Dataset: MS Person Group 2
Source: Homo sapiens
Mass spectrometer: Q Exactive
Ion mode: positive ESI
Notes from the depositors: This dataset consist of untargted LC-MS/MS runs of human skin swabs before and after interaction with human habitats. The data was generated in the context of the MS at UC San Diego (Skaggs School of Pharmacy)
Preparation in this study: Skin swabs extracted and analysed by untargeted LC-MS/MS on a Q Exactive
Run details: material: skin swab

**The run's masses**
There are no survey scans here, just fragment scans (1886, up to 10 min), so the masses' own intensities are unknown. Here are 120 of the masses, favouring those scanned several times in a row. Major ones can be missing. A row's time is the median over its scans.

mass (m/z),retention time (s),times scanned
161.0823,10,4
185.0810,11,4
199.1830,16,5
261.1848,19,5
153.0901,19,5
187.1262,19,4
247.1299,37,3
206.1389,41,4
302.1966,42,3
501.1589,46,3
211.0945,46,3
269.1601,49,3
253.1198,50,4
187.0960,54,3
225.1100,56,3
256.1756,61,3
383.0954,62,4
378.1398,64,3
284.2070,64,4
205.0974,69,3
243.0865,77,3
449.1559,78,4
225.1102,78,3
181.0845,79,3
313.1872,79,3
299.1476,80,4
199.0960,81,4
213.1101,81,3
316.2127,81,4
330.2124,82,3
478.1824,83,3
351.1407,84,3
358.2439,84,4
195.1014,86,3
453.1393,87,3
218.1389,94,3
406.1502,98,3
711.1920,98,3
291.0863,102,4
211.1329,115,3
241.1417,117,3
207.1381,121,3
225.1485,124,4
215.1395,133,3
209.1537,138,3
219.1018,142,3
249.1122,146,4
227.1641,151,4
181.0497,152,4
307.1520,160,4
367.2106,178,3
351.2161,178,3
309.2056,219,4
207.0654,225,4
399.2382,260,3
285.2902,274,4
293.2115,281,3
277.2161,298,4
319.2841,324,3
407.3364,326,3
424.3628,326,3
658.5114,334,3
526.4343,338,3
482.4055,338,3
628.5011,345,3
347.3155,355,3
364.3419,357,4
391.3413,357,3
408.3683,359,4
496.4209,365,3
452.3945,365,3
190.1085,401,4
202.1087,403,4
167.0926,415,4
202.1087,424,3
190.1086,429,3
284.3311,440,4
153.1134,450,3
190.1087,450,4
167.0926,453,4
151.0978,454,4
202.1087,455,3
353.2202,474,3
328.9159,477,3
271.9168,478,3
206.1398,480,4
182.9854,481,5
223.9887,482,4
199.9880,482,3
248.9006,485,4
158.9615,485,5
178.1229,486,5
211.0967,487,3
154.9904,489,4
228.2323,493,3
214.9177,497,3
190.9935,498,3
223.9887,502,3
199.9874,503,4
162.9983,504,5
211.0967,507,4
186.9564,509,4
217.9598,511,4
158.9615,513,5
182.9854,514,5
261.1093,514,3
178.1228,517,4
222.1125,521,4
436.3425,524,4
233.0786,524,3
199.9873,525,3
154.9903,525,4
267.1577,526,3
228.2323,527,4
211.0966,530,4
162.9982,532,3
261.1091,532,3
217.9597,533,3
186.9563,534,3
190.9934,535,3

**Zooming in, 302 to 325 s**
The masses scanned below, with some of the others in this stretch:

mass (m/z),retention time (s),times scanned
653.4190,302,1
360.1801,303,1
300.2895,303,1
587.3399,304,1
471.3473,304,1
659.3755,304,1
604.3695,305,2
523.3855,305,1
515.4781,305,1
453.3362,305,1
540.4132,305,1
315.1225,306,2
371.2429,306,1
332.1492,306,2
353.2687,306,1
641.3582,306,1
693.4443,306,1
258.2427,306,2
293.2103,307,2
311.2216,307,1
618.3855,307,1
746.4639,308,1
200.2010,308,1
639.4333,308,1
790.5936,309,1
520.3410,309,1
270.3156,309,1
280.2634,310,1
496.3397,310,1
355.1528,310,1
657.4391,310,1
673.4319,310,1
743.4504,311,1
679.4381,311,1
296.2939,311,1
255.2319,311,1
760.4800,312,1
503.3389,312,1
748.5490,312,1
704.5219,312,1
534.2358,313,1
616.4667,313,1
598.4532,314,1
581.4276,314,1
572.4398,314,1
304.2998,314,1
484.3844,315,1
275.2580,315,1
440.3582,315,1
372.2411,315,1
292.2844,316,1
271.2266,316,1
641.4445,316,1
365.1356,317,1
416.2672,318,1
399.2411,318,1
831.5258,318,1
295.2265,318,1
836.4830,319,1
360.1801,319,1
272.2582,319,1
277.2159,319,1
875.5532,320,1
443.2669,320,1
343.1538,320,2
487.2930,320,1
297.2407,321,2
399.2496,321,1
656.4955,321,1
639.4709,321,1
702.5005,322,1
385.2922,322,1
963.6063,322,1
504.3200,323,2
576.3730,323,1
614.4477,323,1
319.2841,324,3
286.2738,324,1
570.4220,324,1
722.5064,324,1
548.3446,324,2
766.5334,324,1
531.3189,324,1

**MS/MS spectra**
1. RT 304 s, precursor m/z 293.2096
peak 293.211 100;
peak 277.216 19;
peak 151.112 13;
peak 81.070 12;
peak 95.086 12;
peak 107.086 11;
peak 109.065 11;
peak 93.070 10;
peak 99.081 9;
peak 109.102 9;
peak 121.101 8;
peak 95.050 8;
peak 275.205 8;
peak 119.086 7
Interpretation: Composition C18H29O3+; not identified further. Likely class: Fatty Acyls.
Assigned peaks: 81.070 C6H9+; 93.070 C7H9+; 95.050 C6H7O+; 95.086 C7H11+; 99.081 C6H11O+; 107.086 C8H11+; 109.065 C7H9O+; 109.102 C8H13+; 119.086 C9H11+; 121.101 C9H13+; 151.112 C10H15O+; 293.211 C18H29O3+ precursor

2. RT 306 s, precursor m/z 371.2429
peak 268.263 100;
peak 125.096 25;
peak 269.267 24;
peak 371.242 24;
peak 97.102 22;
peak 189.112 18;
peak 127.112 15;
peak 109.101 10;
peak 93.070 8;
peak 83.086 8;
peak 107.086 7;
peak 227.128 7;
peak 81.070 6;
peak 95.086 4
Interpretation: C20H35O6+; most likely C20H34O6 as [M+H]+. No structure assigned. Some main peaks are unassigned, so the spectrum may be mixed.

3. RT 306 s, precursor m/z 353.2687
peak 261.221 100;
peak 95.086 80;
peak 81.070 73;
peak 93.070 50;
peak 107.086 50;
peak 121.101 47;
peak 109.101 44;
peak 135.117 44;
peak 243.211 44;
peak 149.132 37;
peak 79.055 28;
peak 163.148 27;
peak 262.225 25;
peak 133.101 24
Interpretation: A weak lead: MG 18:3, C21H36O4, [M+H]+.
Assigned peaks: 79.055 C6H7+; 81.070 C6H9+; 93.070 C7H9+; 95.086 C7H11+; 107.086 C8H11+; 109.101 C8H13+; 121.101 C9H13+; 133.101 C10H13+; 135.117 C10H15+; 149.132 C11H17+; 163.148 C12H19+; 243.211 C18H27+; 261.221 C18H29O+ (C3H8O3 lost)

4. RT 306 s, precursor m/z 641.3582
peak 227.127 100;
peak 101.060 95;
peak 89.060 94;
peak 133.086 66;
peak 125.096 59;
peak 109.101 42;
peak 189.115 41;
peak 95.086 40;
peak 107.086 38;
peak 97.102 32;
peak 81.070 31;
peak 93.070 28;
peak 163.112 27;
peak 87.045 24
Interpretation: By mass alone: 163.112 C11H15O+, 133.086 C6H13O3+, 125.096 C8H13O+, 109.101 C8H13+, 107.086 C8H11+, 101.060 C5H9O2+, 97.102 C7H13+, 95.086 C7H11+, 93.070 C7H9+, 89.060 C4H9O2+, 87.045 C4H7O2+, 81.070 C6H9+. Commonly read as 133.086 (polyethylene glycol unit), 89.060 (polyethylene glycol unit), though other structures fit. Tentative formulas, best first: C31H53N4O8S+, score 0.09.

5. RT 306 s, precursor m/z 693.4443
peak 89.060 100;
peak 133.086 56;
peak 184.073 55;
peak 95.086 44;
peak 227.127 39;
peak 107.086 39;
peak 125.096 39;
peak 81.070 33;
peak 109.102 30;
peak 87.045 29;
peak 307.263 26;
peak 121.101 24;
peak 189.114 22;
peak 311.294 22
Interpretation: By mass alone: 133.086 C6H13O3+, 125.096 C8H13O+, 121.101 C9H13+, 109.102 C8H13+, 107.086 C8H11+, 95.086 C7H11+, 89.060 C4H9O2+, 87.045 C4H7O2+, 81.070 C6H9+. Commonly read as 133.086 (polyethylene glycol unit), 89.060 (polyethylene glycol unit), though other structures fit. Tentative formulas, best first: C34H66N2O10P+, score 0.12.

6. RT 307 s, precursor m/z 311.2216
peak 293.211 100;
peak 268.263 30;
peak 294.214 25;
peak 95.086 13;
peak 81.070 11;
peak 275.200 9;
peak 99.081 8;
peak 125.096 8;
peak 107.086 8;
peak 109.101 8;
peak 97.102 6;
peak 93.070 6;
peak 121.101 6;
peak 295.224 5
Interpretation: C18H31O4+; most likely C18H30O4 as [M+H]+. No structure assigned.
Assigned peaks: 81.070 C6H9+; 93.070 C7H9+; 95.086 C7H11+; 97.102 C7H13+; 99.081 C6H11O+; 107.086 C8H11+; 109.101 C8H13+; 121.101 C9H13+; 125.096 C8H13O+; 275.200 C18H27O2+ (2 H2O lost); 293.211 C18H29O3+ (H2O lost)

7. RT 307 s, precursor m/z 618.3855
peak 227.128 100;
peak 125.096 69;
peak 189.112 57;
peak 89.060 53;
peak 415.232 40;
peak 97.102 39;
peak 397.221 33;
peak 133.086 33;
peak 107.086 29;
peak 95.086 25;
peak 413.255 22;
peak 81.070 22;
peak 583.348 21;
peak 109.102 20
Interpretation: Tentative composition C31H56NO11+.
Assigned peaks: 81.070 C6H9+; 89.060 C4H9O2+; 95.086 C7H11+; 97.102 C7H13+; 107.086 C8H11+; 109.102 C8H13+; 125.096 C8H13O+; 133.086 C6H13O3+; 189.112 C9H17O4+; 227.128 C12H19O4+; 397.221 C21H33O7+; 413.255 C22H37O7+; 415.232 C21H35O8+; 583.348 C31H51O10+ (H2O + NH3 lost)

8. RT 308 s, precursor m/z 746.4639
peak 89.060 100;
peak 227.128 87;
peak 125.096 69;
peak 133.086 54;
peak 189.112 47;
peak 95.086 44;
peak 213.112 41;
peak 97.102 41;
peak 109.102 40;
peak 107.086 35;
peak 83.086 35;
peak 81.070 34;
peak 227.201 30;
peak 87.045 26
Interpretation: By mass alone: 133.086 C6H13O3+, 125.096 C8H13O+, 109.102 C8H13+, 107.086 C8H11+, 97.102 C7H13+, 95.086 C7H11+, 89.060 C4H9O2+, 87.045 C4H7O2+, 83.086 C6H11+, 81.070 C6H9+. Commonly read as 133.086 (polyethylene glycol unit), 89.060 (polyethylene glycol unit), though other structures fit.

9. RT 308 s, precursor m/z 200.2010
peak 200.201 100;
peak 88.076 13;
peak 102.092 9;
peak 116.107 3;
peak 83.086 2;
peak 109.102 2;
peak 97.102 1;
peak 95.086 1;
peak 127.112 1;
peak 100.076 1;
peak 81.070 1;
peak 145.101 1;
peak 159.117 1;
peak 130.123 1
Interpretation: [M+H]+ of C12H25NO; probably Dodecanamide, CCCCCCCCCCCC(N)=O or a near isomer. Likely class: Fatty Acyls.
Assigned peaks: 81.070 C6H9+; 83.086 C6H11+; 88.076 C4H10NO+; 95.086 C7H11+; 97.102 C7H13+; 100.076 C5H10NO+; 102.092 C5H12NO+ (C7H14 lost); 109.102 C8H13+; 116.107 C6H14NO+ (C6H12 lost); 127.112 C8H15O+ (C4H11N lost); 130.123 C7H16NO+ (C5H10 lost); 200.201 C12H26NO+ precursor

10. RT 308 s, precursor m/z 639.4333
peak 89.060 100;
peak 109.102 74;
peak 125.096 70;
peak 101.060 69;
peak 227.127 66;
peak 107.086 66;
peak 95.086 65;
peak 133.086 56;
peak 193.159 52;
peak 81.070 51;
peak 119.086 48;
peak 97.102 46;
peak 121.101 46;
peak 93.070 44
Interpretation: By mass alone: 133.086 C6H13O3+, 125.096 C8H13O+, 121.101 C9H13+, 119.086 C9H11+, 109.102 C8H13+, 107.086 C8H11+, 101.060 C5H9O2+, 97.102 C7H13+, 95.086 C7H11+, 93.070 C7H9+, 89.060 C4H9O2+, 81.070 C6H9+. Commonly read as 133.086 (polyethylene glycol unit), 89.060 (polyethylene glycol unit), though other structures fit. Tentative formulas, best first: C33H59N4O8+, score 0.20.

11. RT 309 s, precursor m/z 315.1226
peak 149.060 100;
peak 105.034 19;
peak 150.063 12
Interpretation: [M+H]+ of C18H18O5; probably Diethylene glycol dibenzoate, O=C(OCCOCCOC(=O)c1ccccc1)c1ccccc1 or a near isomer.
Possible structures for C18H18O5 [M+H]+ (probability): Diethylene glycol dibenzoate, O=C(OCCOCCOC(=O)c1ccccc1)c1ccccc1 (42%); none of these (58%)
Assigned peaks: 105.034 C7H5O+; 149.060 C9H9O2+

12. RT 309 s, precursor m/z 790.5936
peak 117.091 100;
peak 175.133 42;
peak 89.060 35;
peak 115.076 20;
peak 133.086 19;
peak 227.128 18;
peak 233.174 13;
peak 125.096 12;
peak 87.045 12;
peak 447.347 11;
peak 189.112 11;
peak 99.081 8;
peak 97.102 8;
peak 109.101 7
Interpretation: By mass alone: 133.086 C6H13O3+, 125.096 C8H13O+, 117.091 C6H13O2+, 115.076 C6H11O2+, 109.101 C8H13+, 99.081 C6H11O+, 97.102 C7H13+, 89.060 C4H9O2+, 87.045 C4H7O2+. Commonly read as 133.086 (polyethylene glycol unit), 89.060 (polyethylene glycol unit), though other structures fit.

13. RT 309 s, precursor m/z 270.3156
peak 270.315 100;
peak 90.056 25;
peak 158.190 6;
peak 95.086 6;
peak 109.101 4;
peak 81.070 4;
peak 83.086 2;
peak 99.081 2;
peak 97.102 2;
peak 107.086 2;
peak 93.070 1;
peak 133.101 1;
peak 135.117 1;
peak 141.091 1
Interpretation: Composition C18H40N+; not identified further.

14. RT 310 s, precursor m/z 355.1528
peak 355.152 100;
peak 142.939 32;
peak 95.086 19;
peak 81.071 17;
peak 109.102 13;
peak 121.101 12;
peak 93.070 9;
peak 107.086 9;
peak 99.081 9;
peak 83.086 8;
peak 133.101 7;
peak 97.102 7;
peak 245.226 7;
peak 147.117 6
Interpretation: By mass alone: 147.117 C11H15+, 133.101 C10H13+, 121.101 C9H13+, 109.102 C8H13+, 107.086 C8H11+, 99.081 C6H11O+, 97.102 C7H13+, 95.086 C7H11+, 93.070 C7H9+, 83.086 C6H11+, 81.071 C6H9+.

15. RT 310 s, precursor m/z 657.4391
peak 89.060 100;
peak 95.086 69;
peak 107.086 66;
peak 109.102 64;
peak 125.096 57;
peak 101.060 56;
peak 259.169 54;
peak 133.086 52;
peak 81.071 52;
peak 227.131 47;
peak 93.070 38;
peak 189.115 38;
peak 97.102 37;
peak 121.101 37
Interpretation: By mass alone: 133.086 C6H13O3+, 125.096 C8H13O+, 121.101 C9H13+, 109.102 C8H13+, 107.086 C8H11+, 101.060 C5H9O2+, 97.102 C7H13+, 95.086 C7H11+, 93.070 C7H9+, 89.060 C4H9O2+, 81.071 C6H9+. Commonly read as 133.086 (polyethylene glycol unit), 89.060 (polyethylene glycol unit), though other structures fit.

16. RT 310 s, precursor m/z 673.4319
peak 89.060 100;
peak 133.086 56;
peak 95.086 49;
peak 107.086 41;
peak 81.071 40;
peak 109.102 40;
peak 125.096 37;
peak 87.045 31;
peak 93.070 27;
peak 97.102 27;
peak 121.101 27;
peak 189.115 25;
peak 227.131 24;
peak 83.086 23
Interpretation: Tentative formulas, best first: C39H61O9+, score 0.75. If right, neutral C39H60O9, [M+H]+. Assuming C39H61O9+: assigned ions: 125.096 C8H13O+, 121.101 C9H13+, 109.102 C8H13+, 107.086 C8H11+, 97.102 C7H13+, 95.086 C7H11+, 93.070 C7H9+, 87.045 C4H7O2+, 83.086 C6H11+, 81.071 C6H9+.

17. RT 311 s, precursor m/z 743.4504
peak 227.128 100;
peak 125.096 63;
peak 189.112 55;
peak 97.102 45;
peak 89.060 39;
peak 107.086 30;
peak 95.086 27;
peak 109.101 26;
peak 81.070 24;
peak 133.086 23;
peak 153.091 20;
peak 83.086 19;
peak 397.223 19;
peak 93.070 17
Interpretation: By mass alone: 133.086 C6H13O3+, 125.096 C8H13O+, 109.101 C8H13+, 107.086 C8H11+, 97.102 C7H13+, 95.086 C7H11+, 93.070 C7H9+, 89.060 C4H9O2+, 83.086 C6H11+, 81.070 C6H9+. Commonly read as 133.086 (polyethylene glycol unit), 89.060 (polyethylene glycol unit), though other structures fit.

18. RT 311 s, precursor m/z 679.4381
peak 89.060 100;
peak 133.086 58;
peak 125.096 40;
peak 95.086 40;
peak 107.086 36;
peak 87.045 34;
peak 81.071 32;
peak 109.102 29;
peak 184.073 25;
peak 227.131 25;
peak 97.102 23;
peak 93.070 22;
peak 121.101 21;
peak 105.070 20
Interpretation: By mass alone: 133.086 C6H13O3+, 125.096 C8H13O+, 121.101 C9H13+, 109.102 C8H13+, 107.086 C8H11+, 105.070 C8H9+, 97.102 C7H13+, 95.086 C7H11+, 93.070 C7H9+, 89.060 C4H9O2+, 87.045 C4H7O2+, 81.071 C6H9+. Commonly read as 133.086 (polyethylene glycol unit), 89.060 (polyethylene glycol unit), though other structures fit. Tentative formulas, best first: C33H63N2O12+, score 0.10.

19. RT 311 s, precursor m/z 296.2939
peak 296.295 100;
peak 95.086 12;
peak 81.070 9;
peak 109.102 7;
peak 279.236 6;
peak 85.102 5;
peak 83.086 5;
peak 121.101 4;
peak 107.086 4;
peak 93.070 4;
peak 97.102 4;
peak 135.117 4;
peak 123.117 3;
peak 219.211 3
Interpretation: By mass alone: 123.117 C9H15+, 109.102 C8H13+, 97.102 C7H13+, 95.086 C7H11+, 93.070 C7H9+, 85.102 C6H13+, 83.086 C6H11+, 81.070 C6H9+. Tentative formulas, best first: C19H38NO+, score 0.45.

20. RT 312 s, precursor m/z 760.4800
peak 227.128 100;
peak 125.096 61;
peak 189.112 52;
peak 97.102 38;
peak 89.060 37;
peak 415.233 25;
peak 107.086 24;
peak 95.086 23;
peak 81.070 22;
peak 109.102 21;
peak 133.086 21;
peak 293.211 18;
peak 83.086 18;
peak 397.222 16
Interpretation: By mass alone: 133.086 C6H13O3+, 125.096 C8H13O+, 109.102 C8H13+, 107.086 C8H11+, 97.102 C7H13+, 95.086 C7H11+, 89.060 C4H9O2+, 83.086 C6H11+, 81.070 C6H9+. Commonly read as 133.086 (polyethylene glycol unit), 89.060 (polyethylene glycol unit), though other structures fit.

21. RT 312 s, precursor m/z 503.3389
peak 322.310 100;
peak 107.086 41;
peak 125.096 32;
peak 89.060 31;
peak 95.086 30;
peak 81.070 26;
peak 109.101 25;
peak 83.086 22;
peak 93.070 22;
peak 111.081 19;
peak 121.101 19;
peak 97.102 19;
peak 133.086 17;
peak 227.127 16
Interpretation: Tentative composition C30H47O6+.
Assigned peaks: 81.070 C6H9+; 83.086 C6H11+; 93.070 C7H9+; 95.086 C7H11+; 97.102 C7H13+; 107.086 C8H11+; 109.101 C8H13+; 111.081 C7H11O+; 121.101 C9H13+; 125.096 C8H13O+

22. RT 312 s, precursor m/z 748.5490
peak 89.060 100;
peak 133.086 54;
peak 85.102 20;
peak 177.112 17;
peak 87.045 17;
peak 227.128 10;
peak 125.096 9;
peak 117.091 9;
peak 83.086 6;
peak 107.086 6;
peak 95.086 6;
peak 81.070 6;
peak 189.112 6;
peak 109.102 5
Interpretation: Tentative formulas, best first: C40H79NO9P+, score 0.80. If right, neutral C40H78NO9P, [M+H]+. Assuming C40H79NO9P+: fragments: 227.128 C12H19O4+, 189.112 C9H17O4+, 125.096 C8H13O+, 117.091 C6H13O2+, 109.102 C8H13+, 107.086 C8H11+, 95.086 C7H11+, 87.045 C4H7O2+, 85.102 C6H13+, 83.086 C6H11+, 81.070 C6H9+.

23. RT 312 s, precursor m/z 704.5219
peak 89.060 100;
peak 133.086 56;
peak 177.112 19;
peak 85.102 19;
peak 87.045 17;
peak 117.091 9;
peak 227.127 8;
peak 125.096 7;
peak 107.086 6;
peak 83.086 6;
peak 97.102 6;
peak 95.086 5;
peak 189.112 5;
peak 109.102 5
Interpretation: Tentative formulas, best first: C38H75NO8P+, score 0.79. If right, neutral C38H74NO8P, [M+H]+. Assuming C38H75NO8P+: assigned ions: 189.112 C9H17O4+, 125.096 C8H13O+, 117.091 C6H13O2+, 109.102 C8H13+, 107.086 C8H11+, 97.102 C7H13+, 95.086 C7H11+, 87.045 C4H7O2+, 85.102 C6H13+, 83.086 C6H11+.

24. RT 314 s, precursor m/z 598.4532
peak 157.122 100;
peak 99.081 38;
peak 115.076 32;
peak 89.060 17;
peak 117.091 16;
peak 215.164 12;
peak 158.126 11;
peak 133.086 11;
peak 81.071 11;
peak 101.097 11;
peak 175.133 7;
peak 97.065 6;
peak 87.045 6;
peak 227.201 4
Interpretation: C30H64NO10+; most likely C30H60O10 as [M+NH4]+. No structure assigned. Likely class: Organooxygen compounds.
Possible structures for C30H60O10 [M+NH4]+ (probability): C=CCOCC(C)OCC(C)OCC(C)OCC(C)OCC(C)OCC(C)OCC(C)OCC(C)OCC(C)O (in silico) (16%); C=CCOC(C)COC(C)COC(C)COC(C)COC(C)COC(C)COC(C)COC(C)COC(C)CO (in silico) (4%); 1,5,9,13,17,21,25,29,33,37-decaoxacyclotetracontane, C1COCCCOCCCOCCCOCCCOCCCOCCCOCCCOCCCOCCCOC1 (3%); none of these (77%)
Assigned peaks: 81.071 C6H9+; 87.045 C4H7O2+; 89.060 C4H9O2+; 97.065 C6H9O+; 99.081 C6H11O+; 101.097 C6H13O+; 115.076 C6H11O2+; 117.091 C6H13O2+; 133.086 C6H13O3+; 157.122 C9H17O2+; 175.133 C9H19O3+; 215.164 C12H23O3+

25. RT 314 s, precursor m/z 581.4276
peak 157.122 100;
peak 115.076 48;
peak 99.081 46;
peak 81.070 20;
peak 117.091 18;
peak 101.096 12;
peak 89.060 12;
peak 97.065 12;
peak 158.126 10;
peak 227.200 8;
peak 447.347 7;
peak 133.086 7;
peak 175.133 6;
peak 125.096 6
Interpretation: Comes out with scan 24, and the two masses fit one molecule, C30H60O10, as [M+NH4]+ there and [M+H]+ here. That would make the ion C30H61O10+.
Possible structures for C30H60O10 [M+H]+ (probability): C=CCOCC(C)OCC(C)OCC(C)OCC(C)OCC(C)OCC(C)OCC(C)OCC(C)OCC(C)O (in silico) (6%); 1,5,9,13,17,21,25,29,33,37-decaoxacyclotetracontane, C1COCCCOCCCOCCCOCCCOCCCOCCCOCCCOCCCOCCCOC1 (5%); none of these (89%)
Assigned peaks: 81.070 C6H9+; 89.060 C4H9O2+; 97.065 C6H9O+; 99.081 C6H11O+; 101.096 C6H13O+; 115.076 C6H11O2+; 117.091 C6H13O2+; 125.096 C8H13O+; 133.086 C6H13O3+; 157.122 C9H17O2+; 175.133 C9H19O3+; 447.347 C28H47O4+

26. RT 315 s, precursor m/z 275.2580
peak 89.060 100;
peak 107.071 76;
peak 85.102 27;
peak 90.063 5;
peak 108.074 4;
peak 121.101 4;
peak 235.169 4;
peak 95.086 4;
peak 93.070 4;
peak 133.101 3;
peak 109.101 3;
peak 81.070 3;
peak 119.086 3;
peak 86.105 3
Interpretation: [M+H]+ of C16H34O3; probably 2-(2-dodecoxyethoxy)ethanol, CCCCCCCCCCCCOCCOCCO or a near isomer. Likely class: Organooxygen compounds.
Assigned peaks: 85.102 C6H13+; 107.071 C4H11O3+

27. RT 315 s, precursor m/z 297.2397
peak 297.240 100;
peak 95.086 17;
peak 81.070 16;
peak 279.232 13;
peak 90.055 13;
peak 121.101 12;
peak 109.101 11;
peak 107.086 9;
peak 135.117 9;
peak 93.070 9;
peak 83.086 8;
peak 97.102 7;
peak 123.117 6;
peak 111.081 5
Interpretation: [M+Na]+ of C16H34O3; probably 2-(2-dodecoxyethoxy)ethanol, CCCCCCCCCCCCOCCOCCO or a near isomer. Likely class: Organooxygen compounds. This ion alone may not settle the call.
Assigned peaks: 81.070 C6H9+; 83.086 C6H11+; 93.070 C7H9+; 95.086 C7H11+; 97.102 C7H13+; 107.086 C8H11+; 109.101 C8H13+; 111.081 C7H11O+; 121.101 C9H13+; 123.117 C9H15+; 135.117 C10H15+; 297.240 C16H34NaO3+ precursor

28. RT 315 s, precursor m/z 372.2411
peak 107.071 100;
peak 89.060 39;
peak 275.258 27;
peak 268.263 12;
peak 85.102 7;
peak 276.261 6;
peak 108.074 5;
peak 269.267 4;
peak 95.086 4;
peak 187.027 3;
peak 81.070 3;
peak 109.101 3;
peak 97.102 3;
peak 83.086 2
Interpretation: [M+NH4]+ of C16H34O6S; probably 2-(2-dodecoxyethoxy)ethyl hydrogen sulfate, CCCCCCCCCCCCOCCOCCOS(=O)(=O)O or a near isomer. Likely class: Organic sulfuric acids and derivatives.
Assigned peaks: 85.102 C6H13+; 89.060 C4H9O2+; 107.071 C4H11O3+; 275.258 C16H35O3+ (H3NO3S lost)

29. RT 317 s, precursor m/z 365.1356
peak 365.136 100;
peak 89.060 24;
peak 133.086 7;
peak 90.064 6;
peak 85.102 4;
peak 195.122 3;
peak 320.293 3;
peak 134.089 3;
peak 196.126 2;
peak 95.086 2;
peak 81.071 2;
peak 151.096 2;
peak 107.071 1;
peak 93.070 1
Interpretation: C20H22NaO5+; most likely C20H22O5 as [M+Na]+. No structure assigned.
Assigned peaks: 81.071 C6H9+; 85.102 C6H13+; 93.070 C7H9+; 95.086 C7H11+; 107.071 C4H11O3+; 151.096 C6H15O4+; 365.136 C20H22NaO5+ precursor

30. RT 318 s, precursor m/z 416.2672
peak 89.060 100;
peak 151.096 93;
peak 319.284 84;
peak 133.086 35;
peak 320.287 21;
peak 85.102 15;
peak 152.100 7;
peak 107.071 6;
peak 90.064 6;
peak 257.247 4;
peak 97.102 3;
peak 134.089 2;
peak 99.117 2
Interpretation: [M+NH4]+ of C18H38O7S; probably 2-[2-(2-dodecoxyethoxy)ethoxy]ethyl hydrogen sulfate, CCCCCCCCCCCCOCCOCCOCCOS(=O)(=O)O or a near isomer. Likely class: Organic sulfuric acids and derivatives.
Assigned peaks: 85.102 C6H13+; 89.060 C4H9O2+; 107.071 C4H11O3+; 133.086 C6H13O3+; 151.096 C6H15O4+; 319.284 C18H39O4+ (H3NO3S lost)

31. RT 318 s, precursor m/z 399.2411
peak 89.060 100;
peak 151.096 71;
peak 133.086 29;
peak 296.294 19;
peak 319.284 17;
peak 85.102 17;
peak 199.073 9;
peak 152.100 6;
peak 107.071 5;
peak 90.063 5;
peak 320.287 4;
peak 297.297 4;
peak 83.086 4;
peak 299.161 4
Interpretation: Elutes with scan 30, and the two masses fit one molecule, C18H38O7S, as [M+NH4]+ there and [M+H]+ here. Tentatively 2-[2-(2-dodecoxyethoxy)ethoxy]ethyl hydrogen sulfate, CCCCCCCCCCCCOCCOCCOCCOS(=O)(=O)O or a related isomer (C18H38O7S, [M+H]+). Likely class: Organic sulfuric acids and derivatives.
Assigned peaks: 85.102 C6H13+; 89.060 C4H9O2+; 107.071 C4H11O3+; 133.086 C6H13O3+; 151.096 C6H15O4+; 319.284 C18H39O4+ (SO3 lost)

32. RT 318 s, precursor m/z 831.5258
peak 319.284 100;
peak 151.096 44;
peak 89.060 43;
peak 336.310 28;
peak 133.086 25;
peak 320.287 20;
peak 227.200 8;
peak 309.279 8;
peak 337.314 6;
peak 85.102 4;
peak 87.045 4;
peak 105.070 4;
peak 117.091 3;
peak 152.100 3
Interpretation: By mass alone: 133.086 C6H13O3+, 89.060 C4H9O2+. Commonly read as 133.086 (polyethylene glycol unit), 89.060 (polyethylene glycol unit), though other structures fit.

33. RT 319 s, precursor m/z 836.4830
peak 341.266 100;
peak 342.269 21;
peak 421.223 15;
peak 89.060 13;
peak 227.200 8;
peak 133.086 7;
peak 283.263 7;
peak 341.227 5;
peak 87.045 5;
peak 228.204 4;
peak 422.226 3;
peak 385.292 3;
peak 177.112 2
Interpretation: By mass alone: 133.086 C6H13O3+, 89.060 C4H9O2+.

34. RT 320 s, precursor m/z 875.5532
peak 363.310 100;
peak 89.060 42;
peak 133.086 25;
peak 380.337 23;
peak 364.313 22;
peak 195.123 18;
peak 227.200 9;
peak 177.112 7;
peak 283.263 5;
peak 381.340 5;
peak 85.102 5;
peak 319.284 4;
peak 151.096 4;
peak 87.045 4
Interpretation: By mass alone: 133.086 C6H13O3+, 89.060 C4H9O2+. Commonly read as 133.086 (polyethylene glycol unit), 89.060 (polyethylene glycol unit), though other structures fit.

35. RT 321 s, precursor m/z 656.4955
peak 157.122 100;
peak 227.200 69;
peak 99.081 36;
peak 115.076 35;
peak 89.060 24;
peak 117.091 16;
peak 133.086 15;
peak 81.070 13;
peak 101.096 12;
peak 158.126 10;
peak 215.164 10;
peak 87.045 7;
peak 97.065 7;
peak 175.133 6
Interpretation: C33H70NO11+; most likely C33H66O11 as [M+NH4]+. No structure assigned. Likely class: Organooxygen compounds.
Possible structures for C33H66O11 [M+NH4]+ (probability): C=CCOCC(C)OCC(C)OCC(C)OCC(C)OCC(C)OCC(C)OCC(C)OCC(C)OCC(C)OCC(C)O (in silico) (15%); C=CCOC(C)COC(C)COC(C)COC(C)COC(C)COC(C)COC(C)COC(C)COC(C)COC(C)CO (in silico) (5%); none of these (80%)
Assigned peaks: 81.070 C6H9+; 87.045 C4H7O2+; 89.060 C4H9O2+; 97.065 C6H9O+; 99.081 C6H11O+; 101.096 C6H13O+; 115.076 C6H11O2+; 117.091 C6H13O2+; 133.086 C6H13O3+; 157.122 C9H17O2+; 175.133 C9H19O3+; 215.164 C12H23O3+; 227.200 C14H27O2+

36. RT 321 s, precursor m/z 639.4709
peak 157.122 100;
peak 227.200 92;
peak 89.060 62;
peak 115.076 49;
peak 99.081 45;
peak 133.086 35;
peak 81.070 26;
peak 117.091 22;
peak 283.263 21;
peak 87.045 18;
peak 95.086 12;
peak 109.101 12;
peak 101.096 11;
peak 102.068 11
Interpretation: Elutes with scan 35, and together they fit one molecule, C33H66O11, as [M+NH4]+ there and [M+H]+ here. Going by this scan only: By mass alone: 157.122 C9H17O2+, 133.086 C6H13O3+, 117.091 C6H13O2+, 115.076 C6H11O2+, 109.101 C8H13+, 101.096 C6H13O+, 99.081 C6H11O+, 95.086 C7H11+, 89.060 C4H9O2+, 87.045 C4H7O2+, 81.070 C6H9+. Commonly read as 133.086 (polyethylene glycol unit), 89.060 (polyethylene glycol unit), though other structures fit. Tentative formulas, best first: C32H68N2O8P+, score 0.18.

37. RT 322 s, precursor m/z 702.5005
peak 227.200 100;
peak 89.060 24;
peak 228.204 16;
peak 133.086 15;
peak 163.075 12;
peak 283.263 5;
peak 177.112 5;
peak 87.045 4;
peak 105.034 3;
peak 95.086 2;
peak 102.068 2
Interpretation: [M+NH4]+ of C34H68O13; probably CCCCCCCCCCCC(=O)OCCOCCOCCOCCOCCOCCOCCOCCOCCOCCOCCO or a near isomer. Likely class: Fatty Acyls.
Assigned peaks: 87.045 C4H7O2+; 89.060 C4H9O2+; 133.086 C6H13O3+; 163.075 C10H11O2+; 177.112 C8H17O4+; 227.200 C14H27O2+; 283.263 C18H35O2+

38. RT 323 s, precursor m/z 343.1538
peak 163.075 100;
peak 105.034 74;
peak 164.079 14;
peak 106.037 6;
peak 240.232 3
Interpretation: Comes out with scan 29, and the two masses fit one molecule, C20H22O5, as [M+Na]+ there and [M+H]+ here. [M+H]+ of C20H22O5; best candidate, uncertain: Di(propylene glycol) dibenzoate, CC(COCC(C)OC(=O)c1ccccc1)OC(=O)c1ccccc1. Likely class: Benzene and substituted derivatives.
Possible structures for C20H22O5 [M+H]+ (probability): Di(propylene glycol) dibenzoate, CC(COCC(C)OC(=O)c1ccccc1)OC(=O)c1ccccc1 (61%); 2-(2-benzoyloxypropoxy)propyl benzoate, CC(COC(=O)c1ccccc1)OCC(C)OC(=O)c1ccccc1 (11%); 3-(3-benzoyloxypropoxy)propyl benzoate, O=C(OCCCOCCCOC(=O)c1ccccc1)c1ccccc1 (10%); 2-(1-benzoyloxypropan-2-yloxy)propyl benzoate, CC(COC(=O)c1ccccc1)OC(C)COC(=O)c1ccccc1 (9%); none of these (9%)
Assigned peaks: 105.034 C7H5O+; 163.075 C10H11O2+

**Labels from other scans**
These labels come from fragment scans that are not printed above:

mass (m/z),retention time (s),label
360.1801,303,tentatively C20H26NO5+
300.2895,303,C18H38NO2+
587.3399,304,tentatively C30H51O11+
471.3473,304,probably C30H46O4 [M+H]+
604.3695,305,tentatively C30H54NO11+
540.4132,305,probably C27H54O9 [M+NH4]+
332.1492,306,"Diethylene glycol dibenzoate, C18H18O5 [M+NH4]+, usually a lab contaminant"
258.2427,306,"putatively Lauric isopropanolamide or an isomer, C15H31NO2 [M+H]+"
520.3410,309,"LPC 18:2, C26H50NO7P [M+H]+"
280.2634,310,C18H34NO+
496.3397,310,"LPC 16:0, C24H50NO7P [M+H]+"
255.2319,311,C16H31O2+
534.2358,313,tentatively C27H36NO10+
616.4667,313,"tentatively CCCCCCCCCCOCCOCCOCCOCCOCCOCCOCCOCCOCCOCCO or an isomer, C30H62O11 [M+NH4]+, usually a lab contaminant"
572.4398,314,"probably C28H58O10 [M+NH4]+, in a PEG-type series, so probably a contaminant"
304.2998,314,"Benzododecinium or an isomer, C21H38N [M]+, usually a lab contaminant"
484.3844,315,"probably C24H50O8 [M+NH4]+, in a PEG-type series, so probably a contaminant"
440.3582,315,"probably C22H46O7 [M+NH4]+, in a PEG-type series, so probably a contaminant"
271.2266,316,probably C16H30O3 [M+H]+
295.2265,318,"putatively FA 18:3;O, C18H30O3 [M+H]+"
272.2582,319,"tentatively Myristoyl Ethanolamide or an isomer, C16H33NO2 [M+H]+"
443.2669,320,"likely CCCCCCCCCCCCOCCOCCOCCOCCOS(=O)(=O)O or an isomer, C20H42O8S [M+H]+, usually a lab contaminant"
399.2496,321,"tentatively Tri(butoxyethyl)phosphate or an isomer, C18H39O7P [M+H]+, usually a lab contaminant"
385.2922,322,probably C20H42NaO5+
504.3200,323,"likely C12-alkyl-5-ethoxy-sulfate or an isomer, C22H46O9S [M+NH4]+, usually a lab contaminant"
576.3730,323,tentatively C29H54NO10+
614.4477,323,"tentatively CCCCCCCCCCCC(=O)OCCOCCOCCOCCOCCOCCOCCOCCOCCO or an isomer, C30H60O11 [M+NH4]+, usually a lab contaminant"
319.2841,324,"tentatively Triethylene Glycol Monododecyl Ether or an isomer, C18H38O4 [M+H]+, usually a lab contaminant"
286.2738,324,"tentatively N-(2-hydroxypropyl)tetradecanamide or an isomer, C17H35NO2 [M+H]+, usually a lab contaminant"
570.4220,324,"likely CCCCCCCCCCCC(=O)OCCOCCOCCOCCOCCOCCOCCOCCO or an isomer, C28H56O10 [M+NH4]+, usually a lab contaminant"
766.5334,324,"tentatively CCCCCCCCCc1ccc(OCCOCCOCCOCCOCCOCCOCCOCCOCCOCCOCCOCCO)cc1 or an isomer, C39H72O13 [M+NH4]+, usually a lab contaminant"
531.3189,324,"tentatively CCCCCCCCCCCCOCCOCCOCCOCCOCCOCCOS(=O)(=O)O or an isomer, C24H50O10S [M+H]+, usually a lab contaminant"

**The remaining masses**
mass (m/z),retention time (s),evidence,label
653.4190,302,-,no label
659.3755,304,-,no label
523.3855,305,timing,probably [M+H]+ of the molecule that gives 540.4132 (C27H54O9)
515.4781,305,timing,probably [2M+H]+ of the molecule that gives 258.2427 (putatively Lauric isopropanolamide or an isomer)
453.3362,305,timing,probably [M+H-H2O]+ of the molecule that gives 471.3473 (C30H46O4)
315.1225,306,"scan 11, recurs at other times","likely Diethylene glycol dibenzoate or an isomer, C18H18O5 [M+H]+, usually a lab contaminant (perhaps background, or a peak's tail)"
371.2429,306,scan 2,probably C20H34O6 [M+H]+ (the spectrum may be mixed)
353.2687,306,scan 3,"tentatively MG 18:3, C21H36O4 [M+H]+"
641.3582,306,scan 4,no label
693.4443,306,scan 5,no label
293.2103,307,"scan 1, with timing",probably [M+H-H2O]+ of the molecule that gives 311.2216 (C18H30O4)
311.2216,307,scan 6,probably C18H30O4 [M+H]+
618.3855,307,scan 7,tentatively C31H56NO11+
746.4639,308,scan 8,no label
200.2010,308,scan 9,"likely Dodecanamide or an isomer, C12H25NO [M+H]+, usually a lab contaminant"
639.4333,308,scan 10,no label
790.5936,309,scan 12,no label
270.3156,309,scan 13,probably C18H40N+
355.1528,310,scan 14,no label
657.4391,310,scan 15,no label
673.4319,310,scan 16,no label
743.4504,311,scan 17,no label
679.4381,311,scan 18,no label
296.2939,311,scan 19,no label
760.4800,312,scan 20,no label
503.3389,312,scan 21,tentatively C30H47O6+
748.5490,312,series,"likely an ethoxylated polymer, in a series with steps of C2H4O"
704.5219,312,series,"likely an ethoxylated polymer, in a series with steps of C2H4O"
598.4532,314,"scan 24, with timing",probably [M+NH4]+ of the molecule that gives 581.4276 (C30H60O10)
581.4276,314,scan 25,probably C30H60O10 [M+H]+
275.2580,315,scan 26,"likely 2-(2-dodecoxyethoxy)ethanol or an isomer, C16H34O3 [M+H]+, usually a lab contaminant"
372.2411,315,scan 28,"likely 2-(2-dodecoxyethoxy)ethyl hydrogen sulfate or an isomer, C16H34O6S [M+NH4]+, usually a lab contaminant"
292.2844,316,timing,"probably [M+NH4]+ of the molecule that gives 275.2580 (likely 2-(2-dodecoxyethoxy)ethanol or an isomer), usually a lab contaminant"
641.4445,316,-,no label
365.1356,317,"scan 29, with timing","probably [M+Na]+ of the molecule that gives 343.1538 (tentatively Di(propylene glycol) dibenzoate), usually a lab contaminant"
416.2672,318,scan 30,"likely 2-[2-(2-dodecoxyethoxy)ethoxy]ethyl hydrogen sulfate or an isomer, C18H38O7S [M+NH4]+, usually a lab contaminant"
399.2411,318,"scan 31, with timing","probably [M+H]+ of the molecule that gives 416.2672 (C18H38O7S), usually a lab contaminant"
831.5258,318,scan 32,no label
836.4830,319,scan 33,no label
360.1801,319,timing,"probably [M+NH4]+ of the molecule that gives 343.1538 (tentatively Di(propylene glycol) dibenzoate), usually a lab contaminant"
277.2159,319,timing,probably [M+H-H2O]+ of the molecule that gives 295.2265 (putatively FA 18:3;O)
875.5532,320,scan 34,no label
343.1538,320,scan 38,"tentatively Di(propylene glycol) dibenzoate, C20H22O5 [M+H]+, usually a lab contaminant"
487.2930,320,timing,"probably [M+H]+ of the molecule that gives 504.3200 (likely C12-alkyl-5-ethoxy-sulfate or an isomer), usually a lab contaminant"
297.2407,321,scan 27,"likely 2-(2-dodecoxyethoxy)ethanol or an isomer, C16H34O3 [M+Na]+, usually a lab contaminant"
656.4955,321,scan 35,probably C33H66O11 [M+NH4]+
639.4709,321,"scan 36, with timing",probably [M+H]+ of the molecule that gives 656.4955 (C33H66O11)
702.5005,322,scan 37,"likely CCCCCCCCCCCC(=O)OCCOCCOCCOCCOCCOCCOCCOCCOCCOCCOCCO or an isomer, C34H68O13 [M+NH4]+, usually a lab contaminant"
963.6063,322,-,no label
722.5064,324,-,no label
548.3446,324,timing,"probably [M+NH4]+ of the molecule that gives 531.3189 (tentatively CCCCCCCCCCCCOCCOCCOCCOCCOCCOCCOS(=O)(=O)O or an isomer), usually a lab contaminant"

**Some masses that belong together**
- At 304 s, 2 masses probably come from one molecule, C30H46O4: 471.3473 [M+H]+ and 453.3362 [M+H-H2O]+.
- At 305 s, 2 masses probably come from one molecule, C27H54O9: 540.4132 [M+NH4]+ and 523.3855 [M+H]+.
- At 306 s, 2 masses probably come from one molecule, putatively Lauric isopropanolamide or an isomer (C15H31NO2): 258.2427 [M+H]+ and 515.4781 [2M+H]+.
- At 307 s, 2 masses probably come from one molecule, C18H30O4: 311.2216 [M+H]+ and 293.2103 [M+H-H2O]+.
- At 314 s, 2 masses probably come from one molecule, C30H60O10: 581.4276 [M+H]+ and 598.4532 [M+NH4]+.
- At 315 s, 2 masses probably come from one molecule, likely 2-(2-dodecoxyethoxy)ethanol or an isomer (C16H34O3), usually a lab contaminant: 275.2580 [M+H]+ and 292.2844 [M+NH4]+.
- At 318 s, 2 masses probably come from one molecule, likely 2-[2-(2-dodecoxyethoxy)ethoxy]ethyl hydrogen sulfate or an isomer (C18H38O7S), usually a lab contaminant: 416.2672 [M+NH4]+ and 399.2411 [M+H]+.
- At 318 s, 2 masses probably come from one molecule, putatively FA 18:3;O (C18H30O3): 295.2265 [M+H]+ and 277.2159 [M+H-H2O]+.
- At 320 s, 3 masses probably come from one molecule, tentatively Di(propylene glycol) dibenzoate (C20H22O5), usually a lab contaminant: 343.1538 [M+H]+, 365.1356 [M+Na]+ and 360.1801 [M+NH4]+.
- At 321 s, 2 masses probably come from one molecule, C33H66O11: 656.4955 [M+NH4]+ and 639.4709 [M+H]+.
- At 323 s, 2 masses probably come from one molecule, likely C12-alkyl-5-ethoxy-sulfate or an isomer (C22H46O9S), usually a lab contaminant: 504.3200 [M+NH4]+ and 487.2930 [M+H]+.
- At 324 s, 2 masses probably come from one molecule, tentatively CCCCCCCCCCCCOCCOCCOCCOCCOCCOCCOS(=O)(=O)O or an isomer (C24H50O10S), usually a lab contaminant: 531.3189 [M+H]+ and 548.3446 [M+NH4]+.